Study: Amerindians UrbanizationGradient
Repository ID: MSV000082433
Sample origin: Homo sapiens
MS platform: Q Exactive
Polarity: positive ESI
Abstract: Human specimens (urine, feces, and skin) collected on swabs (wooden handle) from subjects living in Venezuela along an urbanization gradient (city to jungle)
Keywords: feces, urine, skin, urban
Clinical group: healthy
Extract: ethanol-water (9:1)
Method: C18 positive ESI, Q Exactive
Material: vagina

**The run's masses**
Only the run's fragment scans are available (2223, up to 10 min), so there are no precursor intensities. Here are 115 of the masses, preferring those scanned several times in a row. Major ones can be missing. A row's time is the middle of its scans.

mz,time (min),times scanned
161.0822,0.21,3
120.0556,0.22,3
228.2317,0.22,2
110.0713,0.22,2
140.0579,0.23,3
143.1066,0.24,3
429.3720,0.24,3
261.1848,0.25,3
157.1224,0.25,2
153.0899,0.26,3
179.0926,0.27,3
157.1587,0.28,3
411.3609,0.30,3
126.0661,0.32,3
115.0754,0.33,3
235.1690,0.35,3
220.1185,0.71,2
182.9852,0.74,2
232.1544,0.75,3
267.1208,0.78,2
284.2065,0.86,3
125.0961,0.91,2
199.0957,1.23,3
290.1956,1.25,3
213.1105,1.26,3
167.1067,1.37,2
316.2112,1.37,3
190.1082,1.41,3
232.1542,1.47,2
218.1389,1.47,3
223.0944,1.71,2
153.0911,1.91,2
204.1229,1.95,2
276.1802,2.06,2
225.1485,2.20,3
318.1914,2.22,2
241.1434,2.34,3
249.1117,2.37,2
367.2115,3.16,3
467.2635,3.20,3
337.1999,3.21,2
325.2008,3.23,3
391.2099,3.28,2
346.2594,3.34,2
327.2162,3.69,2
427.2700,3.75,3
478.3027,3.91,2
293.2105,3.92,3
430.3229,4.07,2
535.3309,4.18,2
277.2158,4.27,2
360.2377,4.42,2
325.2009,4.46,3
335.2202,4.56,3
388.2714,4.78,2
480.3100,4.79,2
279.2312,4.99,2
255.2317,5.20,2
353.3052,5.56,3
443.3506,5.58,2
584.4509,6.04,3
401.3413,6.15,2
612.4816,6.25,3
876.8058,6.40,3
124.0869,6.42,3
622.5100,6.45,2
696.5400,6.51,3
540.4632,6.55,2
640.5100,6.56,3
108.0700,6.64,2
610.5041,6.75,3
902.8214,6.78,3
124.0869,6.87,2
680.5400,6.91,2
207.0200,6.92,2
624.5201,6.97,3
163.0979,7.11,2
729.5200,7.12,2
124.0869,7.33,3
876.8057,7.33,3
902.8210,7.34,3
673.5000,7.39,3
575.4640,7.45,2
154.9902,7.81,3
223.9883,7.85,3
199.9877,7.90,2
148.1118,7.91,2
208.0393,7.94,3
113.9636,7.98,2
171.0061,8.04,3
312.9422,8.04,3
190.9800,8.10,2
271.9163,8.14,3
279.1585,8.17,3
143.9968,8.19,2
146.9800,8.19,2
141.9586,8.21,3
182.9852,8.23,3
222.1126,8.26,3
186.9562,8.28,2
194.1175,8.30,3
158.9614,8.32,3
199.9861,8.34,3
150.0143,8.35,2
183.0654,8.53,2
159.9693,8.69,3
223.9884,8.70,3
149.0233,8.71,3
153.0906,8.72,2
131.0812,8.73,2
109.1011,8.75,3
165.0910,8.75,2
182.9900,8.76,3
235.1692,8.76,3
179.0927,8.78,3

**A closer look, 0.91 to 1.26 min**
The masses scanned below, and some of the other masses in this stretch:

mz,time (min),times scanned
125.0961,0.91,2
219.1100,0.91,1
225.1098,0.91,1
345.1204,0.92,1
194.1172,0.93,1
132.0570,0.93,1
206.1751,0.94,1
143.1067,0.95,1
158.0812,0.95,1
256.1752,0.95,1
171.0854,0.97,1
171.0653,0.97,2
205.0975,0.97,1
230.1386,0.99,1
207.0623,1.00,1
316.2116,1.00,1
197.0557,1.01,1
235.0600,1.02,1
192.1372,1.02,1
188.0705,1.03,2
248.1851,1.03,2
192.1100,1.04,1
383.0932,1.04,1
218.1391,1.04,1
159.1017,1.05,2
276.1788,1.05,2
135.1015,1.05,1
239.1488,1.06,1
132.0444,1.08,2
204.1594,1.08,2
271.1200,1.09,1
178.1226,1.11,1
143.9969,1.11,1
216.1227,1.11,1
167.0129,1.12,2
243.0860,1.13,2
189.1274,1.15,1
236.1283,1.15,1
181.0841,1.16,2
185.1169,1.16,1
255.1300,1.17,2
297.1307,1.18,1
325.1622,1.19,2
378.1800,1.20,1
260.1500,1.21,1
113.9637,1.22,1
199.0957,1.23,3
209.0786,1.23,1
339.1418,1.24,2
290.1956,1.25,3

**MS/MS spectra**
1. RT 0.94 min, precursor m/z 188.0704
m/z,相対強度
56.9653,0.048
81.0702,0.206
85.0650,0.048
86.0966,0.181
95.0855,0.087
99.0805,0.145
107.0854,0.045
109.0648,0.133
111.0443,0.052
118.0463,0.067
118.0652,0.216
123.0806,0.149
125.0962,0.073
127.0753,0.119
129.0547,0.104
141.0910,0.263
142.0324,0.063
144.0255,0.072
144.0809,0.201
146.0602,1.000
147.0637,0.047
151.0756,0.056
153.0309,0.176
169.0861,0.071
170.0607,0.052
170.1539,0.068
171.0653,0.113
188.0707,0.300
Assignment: Ion formula C11H10NO2+; adduct and structure open.

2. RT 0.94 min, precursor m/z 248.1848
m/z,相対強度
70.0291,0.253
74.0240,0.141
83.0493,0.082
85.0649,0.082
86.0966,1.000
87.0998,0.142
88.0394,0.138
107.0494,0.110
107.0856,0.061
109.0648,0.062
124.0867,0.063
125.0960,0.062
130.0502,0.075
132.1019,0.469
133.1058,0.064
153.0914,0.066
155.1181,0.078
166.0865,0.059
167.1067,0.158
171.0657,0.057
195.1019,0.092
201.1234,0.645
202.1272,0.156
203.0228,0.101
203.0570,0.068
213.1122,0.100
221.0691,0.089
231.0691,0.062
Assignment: Ion formula C12H26NO4+; adduct and structure open. A better scan would help confirm this. Estimated probability 0.90.
Assigned peaks:
  83.0493 C5H7O+
  85.0649 C5H9O+ (C7H17NO3 lost)
  107.0494 C7H7O+
  107.0856 C8H11+
  109.0648 C7H9O+
  153.0914 C9H13O2+
  167.1067 C10H15O2+

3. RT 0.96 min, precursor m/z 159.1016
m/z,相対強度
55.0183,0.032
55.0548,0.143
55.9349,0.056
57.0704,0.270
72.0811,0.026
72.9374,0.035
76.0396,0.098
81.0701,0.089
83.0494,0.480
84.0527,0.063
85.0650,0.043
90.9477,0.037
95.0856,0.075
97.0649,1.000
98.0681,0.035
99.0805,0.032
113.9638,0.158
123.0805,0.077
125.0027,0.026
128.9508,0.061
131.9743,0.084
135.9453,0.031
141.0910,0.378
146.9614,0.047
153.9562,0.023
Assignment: Ion formula C8H15O3+; adduct and structure open. Estimated probability 0.99.
Assigned peaks:
  55.0548 C4H7+ (C4H8O3 lost)
  57.0704 C4H9+ (C4H6O3 lost)
  81.0701 C6H9+ (C2H6O3 lost)
  83.0494 C5H7O+ (C3H8O2 lost)
  85.0650 C5H9O+ (C3H6O2 lost)
  95.0856 C7H11+ (CH2O2 + H2O lost)
  97.0649 C6H9O+ (C2H6O2 lost)
  141.0910 C8H13O2+ (H2O lost)

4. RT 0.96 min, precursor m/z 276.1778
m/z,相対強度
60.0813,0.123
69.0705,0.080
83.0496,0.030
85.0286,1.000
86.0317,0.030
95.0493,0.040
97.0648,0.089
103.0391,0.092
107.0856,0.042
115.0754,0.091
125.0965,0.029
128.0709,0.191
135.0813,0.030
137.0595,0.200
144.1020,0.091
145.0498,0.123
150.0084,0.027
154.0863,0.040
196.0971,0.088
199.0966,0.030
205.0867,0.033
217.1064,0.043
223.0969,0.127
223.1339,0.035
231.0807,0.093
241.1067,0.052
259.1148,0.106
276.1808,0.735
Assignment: Tentatively the lipid CAR 6:0;O (C13H25NO5, [M+H]+). Estimated probability 0.61.
Assigned peaks:
  60.0813 C3H10N+
  69.0705 C5H9+
  85.0286 C4H5O2+ (C9H21NO3 lost)
  97.0648 C6H9O+ (C7H17NO4 lost)
  103.0391 C4H7O3+ (C9H19NO2 lost)
  107.0856 C8H11+
  115.0754 C6H11O2+ (C7H15NO3 lost)
  128.0709 C6H10NO2+ (C7H16O3 lost)
  137.0595 C8H9O2+
  144.1020 C7H14NO2+ (C6H12O3 lost)
  145.0498 C6H9O4+ (C7H17NO lost)
  196.0971 C10H14NO3+
  217.1064 C10H17O5+ (C3H9N lost)
  276.1808 C13H26NO5+ precursor

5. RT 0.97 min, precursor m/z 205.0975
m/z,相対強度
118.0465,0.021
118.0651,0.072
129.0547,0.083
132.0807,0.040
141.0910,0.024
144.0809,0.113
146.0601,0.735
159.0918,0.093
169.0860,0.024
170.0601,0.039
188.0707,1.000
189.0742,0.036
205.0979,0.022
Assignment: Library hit: Tryptophan; C11H12N2O2; [M+H]+; O=C(O)C(N)Cc1c[nH]c2ccccc12. The spectrum does not separate it from O=C(O)CNCc1c[nH]c2ccccc12. (Organoheterocyclic compounds > Indoles and derivatives).
Assigned peaks:
  118.0651 C8H8N+ (C3H5NO2 lost)
  132.0807 C9H10N+ (C2H3NO2 lost)
  144.0809 C10H10N+ (CH3NO2 lost)
  146.0601 C9H8NO+ (C2H5NO lost)
  159.0918 C10H11N2+ (CH2O2 lost)
  170.0601 C11H8NO+ (H2O + NH3 lost)
  188.0707 C11H10NO2+ (NH3 lost)
  205.0979 C11H13N2O2+ precursor

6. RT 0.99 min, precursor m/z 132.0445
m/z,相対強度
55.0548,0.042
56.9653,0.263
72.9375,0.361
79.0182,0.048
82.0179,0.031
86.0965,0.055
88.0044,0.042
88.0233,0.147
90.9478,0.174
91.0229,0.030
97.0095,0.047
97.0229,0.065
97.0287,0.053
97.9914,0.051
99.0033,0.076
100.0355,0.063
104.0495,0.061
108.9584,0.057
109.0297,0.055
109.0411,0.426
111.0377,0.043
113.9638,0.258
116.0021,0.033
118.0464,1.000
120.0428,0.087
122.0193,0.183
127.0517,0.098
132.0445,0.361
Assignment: Ion formula probably C8H6NO+. This spectrum alone may not be enough to confirm it. Some main peaks are unassigned, so the spectrum may be mixed.

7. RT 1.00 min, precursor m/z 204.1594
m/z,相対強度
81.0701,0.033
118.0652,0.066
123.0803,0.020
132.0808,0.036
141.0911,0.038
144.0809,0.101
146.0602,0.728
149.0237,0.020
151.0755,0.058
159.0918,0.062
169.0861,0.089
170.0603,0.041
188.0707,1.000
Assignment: Ion formula probably C10H22NO3+. A better scan would help confirm this. Some main peaks are unassigned, so the spectrum may be mixed.

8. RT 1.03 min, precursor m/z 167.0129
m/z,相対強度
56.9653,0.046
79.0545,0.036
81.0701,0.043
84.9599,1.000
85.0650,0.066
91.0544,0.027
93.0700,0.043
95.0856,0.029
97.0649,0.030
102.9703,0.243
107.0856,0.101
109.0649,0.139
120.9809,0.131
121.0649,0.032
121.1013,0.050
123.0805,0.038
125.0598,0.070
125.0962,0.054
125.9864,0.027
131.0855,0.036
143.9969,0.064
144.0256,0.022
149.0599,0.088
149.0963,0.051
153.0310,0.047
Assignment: Reads as calcium adduct ion (CaC5H7N2O2+). A better scan would help confirm this. Estimated probability 0.87.

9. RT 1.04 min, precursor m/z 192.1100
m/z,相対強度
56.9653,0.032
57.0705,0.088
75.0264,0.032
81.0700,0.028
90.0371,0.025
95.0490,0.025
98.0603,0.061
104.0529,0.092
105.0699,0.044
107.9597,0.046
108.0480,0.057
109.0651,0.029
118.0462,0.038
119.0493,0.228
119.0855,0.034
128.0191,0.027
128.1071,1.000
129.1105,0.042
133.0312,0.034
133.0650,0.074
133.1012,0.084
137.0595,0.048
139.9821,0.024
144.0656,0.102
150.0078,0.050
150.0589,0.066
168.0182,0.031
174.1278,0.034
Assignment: Ion formula probably C12H15O2+. The selected precursor is its M+1 isotope peak.

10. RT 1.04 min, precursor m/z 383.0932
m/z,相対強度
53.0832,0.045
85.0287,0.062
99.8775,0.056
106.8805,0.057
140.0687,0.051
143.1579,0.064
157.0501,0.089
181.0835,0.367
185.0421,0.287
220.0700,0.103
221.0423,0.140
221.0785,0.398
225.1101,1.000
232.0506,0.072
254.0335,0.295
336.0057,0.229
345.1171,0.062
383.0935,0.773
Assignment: Ion formula C15H20NaO10+; adduct and structure open. A better scan would help confirm this.

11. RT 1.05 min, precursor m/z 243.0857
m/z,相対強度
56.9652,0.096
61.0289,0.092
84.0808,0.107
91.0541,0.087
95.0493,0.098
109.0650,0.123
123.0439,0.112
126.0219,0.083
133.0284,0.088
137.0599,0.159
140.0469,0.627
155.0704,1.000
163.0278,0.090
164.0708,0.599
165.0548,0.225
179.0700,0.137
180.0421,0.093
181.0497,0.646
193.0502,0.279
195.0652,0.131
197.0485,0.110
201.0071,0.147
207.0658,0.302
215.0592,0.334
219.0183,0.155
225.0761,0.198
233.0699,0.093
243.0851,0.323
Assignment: Mass differences fit H2O to 225.0761, 2 H2O to 207.0658, CH2O2 + H2O to 179.0700. Fragments with one fitting formula: 91.0541 C7H7+, 84.0808 C5H10N+, 61.0289 C2H5O2+.

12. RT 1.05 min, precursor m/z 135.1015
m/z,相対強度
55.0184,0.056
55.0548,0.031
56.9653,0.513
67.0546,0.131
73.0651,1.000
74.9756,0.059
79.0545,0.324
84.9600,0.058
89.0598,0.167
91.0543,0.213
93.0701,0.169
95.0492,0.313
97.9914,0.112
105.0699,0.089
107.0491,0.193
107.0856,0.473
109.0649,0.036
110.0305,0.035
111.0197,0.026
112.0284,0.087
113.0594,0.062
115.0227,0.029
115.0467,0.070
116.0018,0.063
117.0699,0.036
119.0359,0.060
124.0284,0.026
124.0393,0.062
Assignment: Tentatively 2-(2-Ethoxyethoxy)ethanol, CCOCCOCCO (C6H14O3, [M+H]+).

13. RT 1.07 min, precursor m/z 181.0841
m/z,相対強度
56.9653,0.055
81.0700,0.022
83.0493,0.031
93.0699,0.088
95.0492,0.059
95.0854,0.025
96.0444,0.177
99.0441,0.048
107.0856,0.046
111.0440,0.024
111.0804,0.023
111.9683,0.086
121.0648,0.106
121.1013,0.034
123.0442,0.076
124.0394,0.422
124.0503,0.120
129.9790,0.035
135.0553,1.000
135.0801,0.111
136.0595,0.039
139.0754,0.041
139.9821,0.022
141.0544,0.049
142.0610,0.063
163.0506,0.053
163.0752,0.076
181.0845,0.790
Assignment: Ion formula probably C8H14NaO3+. This spectrum alone may not be enough to confirm it. Some main peaks are unassigned, so the spectrum may be mixed.

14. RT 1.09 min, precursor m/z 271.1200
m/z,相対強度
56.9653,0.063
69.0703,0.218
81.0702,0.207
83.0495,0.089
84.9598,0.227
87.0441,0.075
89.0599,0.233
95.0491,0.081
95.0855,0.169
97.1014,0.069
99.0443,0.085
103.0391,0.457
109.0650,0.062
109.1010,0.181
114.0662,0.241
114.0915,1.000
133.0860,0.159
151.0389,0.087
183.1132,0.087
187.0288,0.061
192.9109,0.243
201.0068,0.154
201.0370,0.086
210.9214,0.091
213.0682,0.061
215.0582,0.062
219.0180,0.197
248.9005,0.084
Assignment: Fragments with one fitting formula: 109.1010 C8H13+, 97.1014 C7H13+, 95.0855 C7H11+, 89.0599 C4H9O2+, 87.0441 C4H7O2+, 81.0702 C6H9+, 69.0703 C5H9+. Possible markers: 89.0599 (polyethylene glycol unit).

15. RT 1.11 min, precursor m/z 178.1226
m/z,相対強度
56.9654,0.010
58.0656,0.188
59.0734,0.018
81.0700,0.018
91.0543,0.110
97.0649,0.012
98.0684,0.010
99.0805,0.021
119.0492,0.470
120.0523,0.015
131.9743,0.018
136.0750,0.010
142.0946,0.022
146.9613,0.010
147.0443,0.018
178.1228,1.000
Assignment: Ion formula C11H16NO+; adduct and structure open. Estimated probability 1.00.
Assigned peaks:
  58.0656 C3H8N+ (C8H8O lost)
  91.0543 C7H7+ (C4H9NO lost)
  99.0805 C6H11O+ (C5H5N lost)
  119.0492 C8H7O+ (C3H9N lost)
  178.1228 C11H16NO+ precursor
Ranked candidates for C11H16NO [M]+:
  (3-formylphenyl)methyl-trimethylazanium, C[N+](C)(C)Cc1cccc(C=O)c1 (30%)
  (2-formylphenyl)methyl-trimethylazanium, C[N+](C)(C)Cc1ccccc1C=O (27%)
  trimethyl(phenacyl)azanium, C[N+](C)(C)CC(=O)c1ccccc1 (16%)
  (4-formylphenyl)methyl-trimethylazanium, C[N+](C)(C)Cc1ccc(C=O)cc1 (4%)
  not listed (23%)

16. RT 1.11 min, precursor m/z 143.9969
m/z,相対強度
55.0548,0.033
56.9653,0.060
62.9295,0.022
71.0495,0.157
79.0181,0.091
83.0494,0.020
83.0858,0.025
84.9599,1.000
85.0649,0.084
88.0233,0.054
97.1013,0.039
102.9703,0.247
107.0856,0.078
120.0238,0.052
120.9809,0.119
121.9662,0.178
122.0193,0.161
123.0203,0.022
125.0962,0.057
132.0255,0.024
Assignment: Likely inorganic or metal-containing ion. Estimated probability 0.80.

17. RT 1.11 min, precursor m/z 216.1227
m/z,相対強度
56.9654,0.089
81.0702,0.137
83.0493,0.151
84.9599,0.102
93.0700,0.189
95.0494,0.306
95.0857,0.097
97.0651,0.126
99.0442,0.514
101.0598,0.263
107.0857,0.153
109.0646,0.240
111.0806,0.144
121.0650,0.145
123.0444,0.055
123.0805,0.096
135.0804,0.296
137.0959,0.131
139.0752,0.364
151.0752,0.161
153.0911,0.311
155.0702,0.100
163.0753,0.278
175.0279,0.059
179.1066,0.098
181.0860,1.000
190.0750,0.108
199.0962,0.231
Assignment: Ion formula C10H18NO4+; adduct and structure open. Estimated probability 1.00.
Assigned peaks:
  81.0702 C6H9+ (C4H9NO4 lost)
  83.0493 C5H7O+ (C5H11NO3 lost)
  93.0700 C7H9+ (C3H9NO4 lost)
  95.0494 C6H7O+ (C4H11NO3 lost)
  95.0857 C7H11+ (C3H7NO4 lost)
  97.0651 C6H9O+ (C4H9NO3 lost)
  99.0442 C5H7O2+ (C5H11NO2 lost)
  101.0598 C5H9O2+ (C5H9NO2 lost)
  107.0857 C8H11+ (C2H7NO4 lost)
  109.0646 C7H9O+ (C3H9NO3 lost)
  111.0806 C7H11O+ (C3H7NO3 lost)
  121.0650 C8H9O+
  123.0444 C7H7O2+
  135.0804 C9H11O+
  137.0959 C9H13O+ (CH5NO3 lost)
  139.0752 C8H11O2+ (C2H7NO2 lost)
  151.0752 C9H11O2+
  153.0911 C9H13O2+ (CH5NO2 lost)
  155.0702 C8H11O3+ (C2H7NO lost)
  163.0753 C10H11O2+ (2 H2O + NH3 lost)
  181.0860 C10H13O3+ (H2O + NH3 lost)
  199.0962 C10H15O4+ (NH3 lost)

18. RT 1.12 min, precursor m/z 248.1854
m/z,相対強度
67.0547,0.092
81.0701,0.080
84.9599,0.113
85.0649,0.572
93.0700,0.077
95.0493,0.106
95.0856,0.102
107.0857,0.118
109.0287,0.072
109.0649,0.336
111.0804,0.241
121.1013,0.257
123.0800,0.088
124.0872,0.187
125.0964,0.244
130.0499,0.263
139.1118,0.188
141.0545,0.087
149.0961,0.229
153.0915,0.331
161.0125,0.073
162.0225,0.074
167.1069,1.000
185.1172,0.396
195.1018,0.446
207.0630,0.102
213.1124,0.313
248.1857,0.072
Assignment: Ion formula C12H26NO4+; adduct and structure open. Estimated probability 0.99.
Assigned peaks:
  67.0547 C5H7+
  81.0701 C6H9+
  85.0649 C5H9O+ (C7H17NO3 lost)
  93.0700 C7H9+
  95.0493 C6H7O+
  95.0856 C7H11+
  107.0857 C8H11+
  109.0287 C6H5O2+
  109.0649 C7H9O+
  111.0804 C7H11O+
  139.1118 C9H15O+
  149.0961 C10H13O+
  153.0915 C9H13O2+
  167.1069 C10H15O2+
  185.1172 C10H17O3+
  248.1857 C12H26NO4+ precursor

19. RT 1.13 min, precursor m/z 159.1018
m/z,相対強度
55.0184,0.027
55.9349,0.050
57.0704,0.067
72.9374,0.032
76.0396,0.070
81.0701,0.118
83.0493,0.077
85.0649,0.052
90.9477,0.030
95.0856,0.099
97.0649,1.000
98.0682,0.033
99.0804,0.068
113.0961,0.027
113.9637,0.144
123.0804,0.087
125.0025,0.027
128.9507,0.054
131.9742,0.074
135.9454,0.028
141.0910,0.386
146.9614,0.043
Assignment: C8H15O3+; most likely C8H14O3 as [M+H]+. No structure assigned. Estimated probability 0.95.
Assigned peaks:
  57.0704 C4H9+ (C4H6O3 lost)
  81.0701 C6H9+ (C2H6O3 lost)
  83.0493 C5H7O+ (C3H8O2 lost)
  85.0649 C5H9O+ (C3H6O2 lost)
  95.0856 C7H11+ (CH2O2 + H2O lost)
  97.0649 C6H9O+ (C2H6O2 lost)
  99.0804 C6H11O+ (C2H4O2 lost)
  141.0910 C8H13O2+ (H2O lost)

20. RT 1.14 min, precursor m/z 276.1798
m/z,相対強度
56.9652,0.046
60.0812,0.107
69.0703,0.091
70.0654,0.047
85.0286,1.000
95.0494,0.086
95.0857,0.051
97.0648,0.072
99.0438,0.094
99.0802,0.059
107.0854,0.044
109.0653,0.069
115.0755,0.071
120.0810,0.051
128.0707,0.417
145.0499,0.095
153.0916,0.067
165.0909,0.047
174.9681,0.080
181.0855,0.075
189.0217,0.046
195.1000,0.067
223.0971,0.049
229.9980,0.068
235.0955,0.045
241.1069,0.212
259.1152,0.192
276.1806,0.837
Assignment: Fragments are those of a acylcarnitine. Mass fits CAR 6:0;O, C13H25NO5, as [M+H]+.
Assigned peaks:
  60.0812 C3H10N+
  69.0703 C5H9+
  70.0654 C4H8N+
  85.0286 C4H5O2+ (C9H21NO3 lost)
  95.0494 C6H7O+
  95.0857 C7H11+ (C6H15NO5 lost)
  97.0648 C6H9O+ (C7H17NO4 lost)
  99.0438 C5H7O2+ (C8H19NO3 lost)
  99.0802 C6H11O+ (C7H15NO4 lost)
  107.0854 C8H11+
  109.0653 C7H9O+
  115.0755 C6H11O2+ (C7H15NO3 lost)
  120.0810 C8H10N+
  128.0707 C6H10NO2+ (C7H16O3 lost)
  145.0499 C6H9O4+ (C7H17NO lost)
  165.0909 C10H13O2+
  181.0855 C10H13O3+
  276.1806 C13H26NO5+ precursor

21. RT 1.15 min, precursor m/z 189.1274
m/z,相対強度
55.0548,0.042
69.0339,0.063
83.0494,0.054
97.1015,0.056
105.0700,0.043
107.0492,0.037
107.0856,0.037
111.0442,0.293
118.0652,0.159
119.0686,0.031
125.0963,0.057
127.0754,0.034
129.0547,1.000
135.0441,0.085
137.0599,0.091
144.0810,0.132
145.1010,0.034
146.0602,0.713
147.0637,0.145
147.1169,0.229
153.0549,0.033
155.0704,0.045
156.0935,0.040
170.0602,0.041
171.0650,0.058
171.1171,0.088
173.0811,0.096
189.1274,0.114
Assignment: Ion formula C13H17O+; adduct and structure open. A better scan would help confirm this. Some main peaks are unassigned, so the spectrum may be mixed.

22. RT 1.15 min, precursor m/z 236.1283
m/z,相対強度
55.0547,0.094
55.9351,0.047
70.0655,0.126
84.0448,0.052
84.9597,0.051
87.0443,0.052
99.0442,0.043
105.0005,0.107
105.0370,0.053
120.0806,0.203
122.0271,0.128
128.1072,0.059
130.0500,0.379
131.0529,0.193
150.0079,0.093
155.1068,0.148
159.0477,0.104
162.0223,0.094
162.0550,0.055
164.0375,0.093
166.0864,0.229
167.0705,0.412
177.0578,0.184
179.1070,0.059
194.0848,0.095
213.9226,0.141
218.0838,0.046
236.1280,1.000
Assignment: Ion formula probably C13H18NO3+. Estimated probability 0.66.
Assigned peaks:
  55.0547 C4H7+ (C9H11NO3 lost)
  70.0655 C4H8N+ (C9H10O3 lost)
  84.0448 C4H6NO+ (C9H12O2 lost)
  87.0443 C4H7O2+ (C9H11NO lost)
  99.0442 C5H7O2+ (C8H11NO lost)
  120.0806 C8H10N+ (C5H8O3 lost)
  128.1072 C7H14NO+ (C6H4O2 lost)
  130.0500 C5H8NO3+ (C8H10 lost)
  155.1068 C9H15O2+ (C4H3NO lost)
  162.0550 C9H8NO2+ (C4H10O lost)
  166.0864 C9H12NO2+ (C4H6O lost)
  167.0705 C9H11O3+ (C4H7N lost)
  179.1070 C11H15O2+ (C2H3NO lost)
  236.1280 C13H18NO3+ precursor
Ranked candidates for C13H17NO3 [M+H]+:
  Phe-C4:0, CCCC(=O)NC(Cc1ccccc1)C(=O)O (10%)
  not listed (90%)

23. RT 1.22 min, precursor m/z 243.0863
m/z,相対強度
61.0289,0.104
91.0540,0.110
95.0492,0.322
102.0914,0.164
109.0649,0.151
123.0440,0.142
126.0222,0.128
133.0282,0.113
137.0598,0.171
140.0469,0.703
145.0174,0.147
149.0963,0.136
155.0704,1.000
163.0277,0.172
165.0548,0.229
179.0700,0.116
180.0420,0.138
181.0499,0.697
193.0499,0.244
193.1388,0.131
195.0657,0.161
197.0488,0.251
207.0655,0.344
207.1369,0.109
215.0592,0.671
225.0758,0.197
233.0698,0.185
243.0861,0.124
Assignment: C11H15O6+; most likely C11H14O6 as [M+H]+. No structure assigned. Estimated probability 0.96. Class: Organooxygen compounds.
Assigned peaks:
  61.0289 C2H5O2+ (C9H10O4 lost)
  91.0540 C7H7+ (C4H8O6 lost)
  95.0492 C6H7O+ (C5H8O5 lost)
  109.0649 C7H9O+ (C4H6O5 lost)
  123.0440 C7H7O2+ (C4H8O4 lost)
  133.0282 C8H5O2+
  137.0598 C8H9O2+ (C3H6O4 lost)
  140.0469 C7H8O3+•
  155.0704 C8H11O3+ (C3H4O3 lost)
  165.0548 C9H9O3+ (C2H6O3 lost)
  179.0700 C10H11O3+ (CH2O2 + H2O lost)
  180.0420 C9H8O4+•
  181.0499 C9H9O4+ (C2H6O2 lost)
  193.0499 C10H9O4+
  195.0657 C10H11O4+ (CH4O2 lost)
  207.0655 C11H11O4+ (2 H2O lost)
  225.0758 C11H13O5+ (H2O lost)
  243.0861 C11H15O6+ precursor
Ranked candidates for C11H14O6 [M+H]+:
  2,3-dihydroxy-1-(4-hydroxy-3,5-dimethoxyphenyl)propan-1-one, COc1cc(C(=O)C(O)CO)cc(OC)c1O (48%)
  methyl 2-hydroxy-2-(4-hydroxy-3,5-dimethoxyphenyl)acetate, COC(=O)C(O)c1cc(OC)c(O)c(OC)c1 (4%)
  not listed (48%)

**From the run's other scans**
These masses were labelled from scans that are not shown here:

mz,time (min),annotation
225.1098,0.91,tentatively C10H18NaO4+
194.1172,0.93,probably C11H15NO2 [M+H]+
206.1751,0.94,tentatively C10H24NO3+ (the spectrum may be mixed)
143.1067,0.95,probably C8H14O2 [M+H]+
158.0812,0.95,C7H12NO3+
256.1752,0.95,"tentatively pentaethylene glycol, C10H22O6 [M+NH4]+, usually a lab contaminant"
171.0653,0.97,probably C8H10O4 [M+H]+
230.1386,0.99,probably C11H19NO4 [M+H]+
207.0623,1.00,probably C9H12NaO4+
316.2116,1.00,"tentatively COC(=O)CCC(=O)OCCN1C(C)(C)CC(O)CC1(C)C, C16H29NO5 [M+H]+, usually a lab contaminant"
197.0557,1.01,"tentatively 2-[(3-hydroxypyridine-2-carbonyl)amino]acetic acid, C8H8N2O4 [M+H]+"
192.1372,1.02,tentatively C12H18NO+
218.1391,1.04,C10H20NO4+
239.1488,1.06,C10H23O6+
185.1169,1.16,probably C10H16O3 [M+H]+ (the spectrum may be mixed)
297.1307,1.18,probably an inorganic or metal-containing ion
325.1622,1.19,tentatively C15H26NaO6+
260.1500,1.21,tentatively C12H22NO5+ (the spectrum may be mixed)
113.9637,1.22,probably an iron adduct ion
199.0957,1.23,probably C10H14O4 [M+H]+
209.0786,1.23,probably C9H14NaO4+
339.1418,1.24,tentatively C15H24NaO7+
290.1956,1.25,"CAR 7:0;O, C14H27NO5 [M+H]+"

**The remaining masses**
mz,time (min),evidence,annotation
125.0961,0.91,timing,probably [M+H-H2O]+ of the molecule that gives 143.1067 (C8H14O2)
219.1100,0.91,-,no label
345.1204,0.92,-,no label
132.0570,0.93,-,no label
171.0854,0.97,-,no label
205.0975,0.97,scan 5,"putatively Tryptophan or an isomer, C11H12N2O2 [M+H]+"
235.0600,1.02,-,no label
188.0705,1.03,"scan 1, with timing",probably [M+H-NH3]+ of the molecule that gives 205.0975 (putatively Tryptophan or an isomer)
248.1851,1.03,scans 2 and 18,probably C12H26NO4+
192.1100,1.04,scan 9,perhaps an isotope peak of C12H15O2+
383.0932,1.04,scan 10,probably C15H20NaO10+
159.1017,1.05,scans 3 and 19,probably C8H14O3 [M+H]+
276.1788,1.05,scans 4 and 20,"CAR 6:0;O, C13H25NO5 [M+H]+"
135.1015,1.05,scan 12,"tentatively 2-(2-Ethoxyethoxy)ethanol, C6H14O3 [M+H]+, usually a lab contaminant"
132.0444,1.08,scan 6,tentatively C8H6NO+ (the spectrum may be mixed)
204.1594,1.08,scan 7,tentatively C10H22NO3+ (the spectrum may be mixed)
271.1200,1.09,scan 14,no label
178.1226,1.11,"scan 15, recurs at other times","C11H16NO+ (perhaps background, or a peak's tail)"
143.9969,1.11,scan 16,probably an inorganic or metal-containing ion
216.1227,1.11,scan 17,C10H18NO4+
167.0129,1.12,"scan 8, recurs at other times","probably a calcium adduct ion (perhaps background, or a peak's tail)"
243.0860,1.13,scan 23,probably C11H14O6 [M+H]+
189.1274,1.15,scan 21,probably C13H17O+ (the spectrum may be mixed)
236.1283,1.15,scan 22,tentatively C13H18NO3+
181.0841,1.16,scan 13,tentatively C8H14NaO3+ (the spectrum may be mixed)
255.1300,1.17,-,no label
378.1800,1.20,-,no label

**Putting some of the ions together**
- At 0.95 min, 2 masses probably come from one molecule, C8H14O2: 143.1067 [M+H]+ and 125.0961 [M+H-H2O]+.
- At 0.97 min, 2 masses probably come from one molecule, putatively Tryptophan or an isomer (C11H12N2O2): 205.0975 [M+H]+ and 188.0705 [M+H-NH3]+.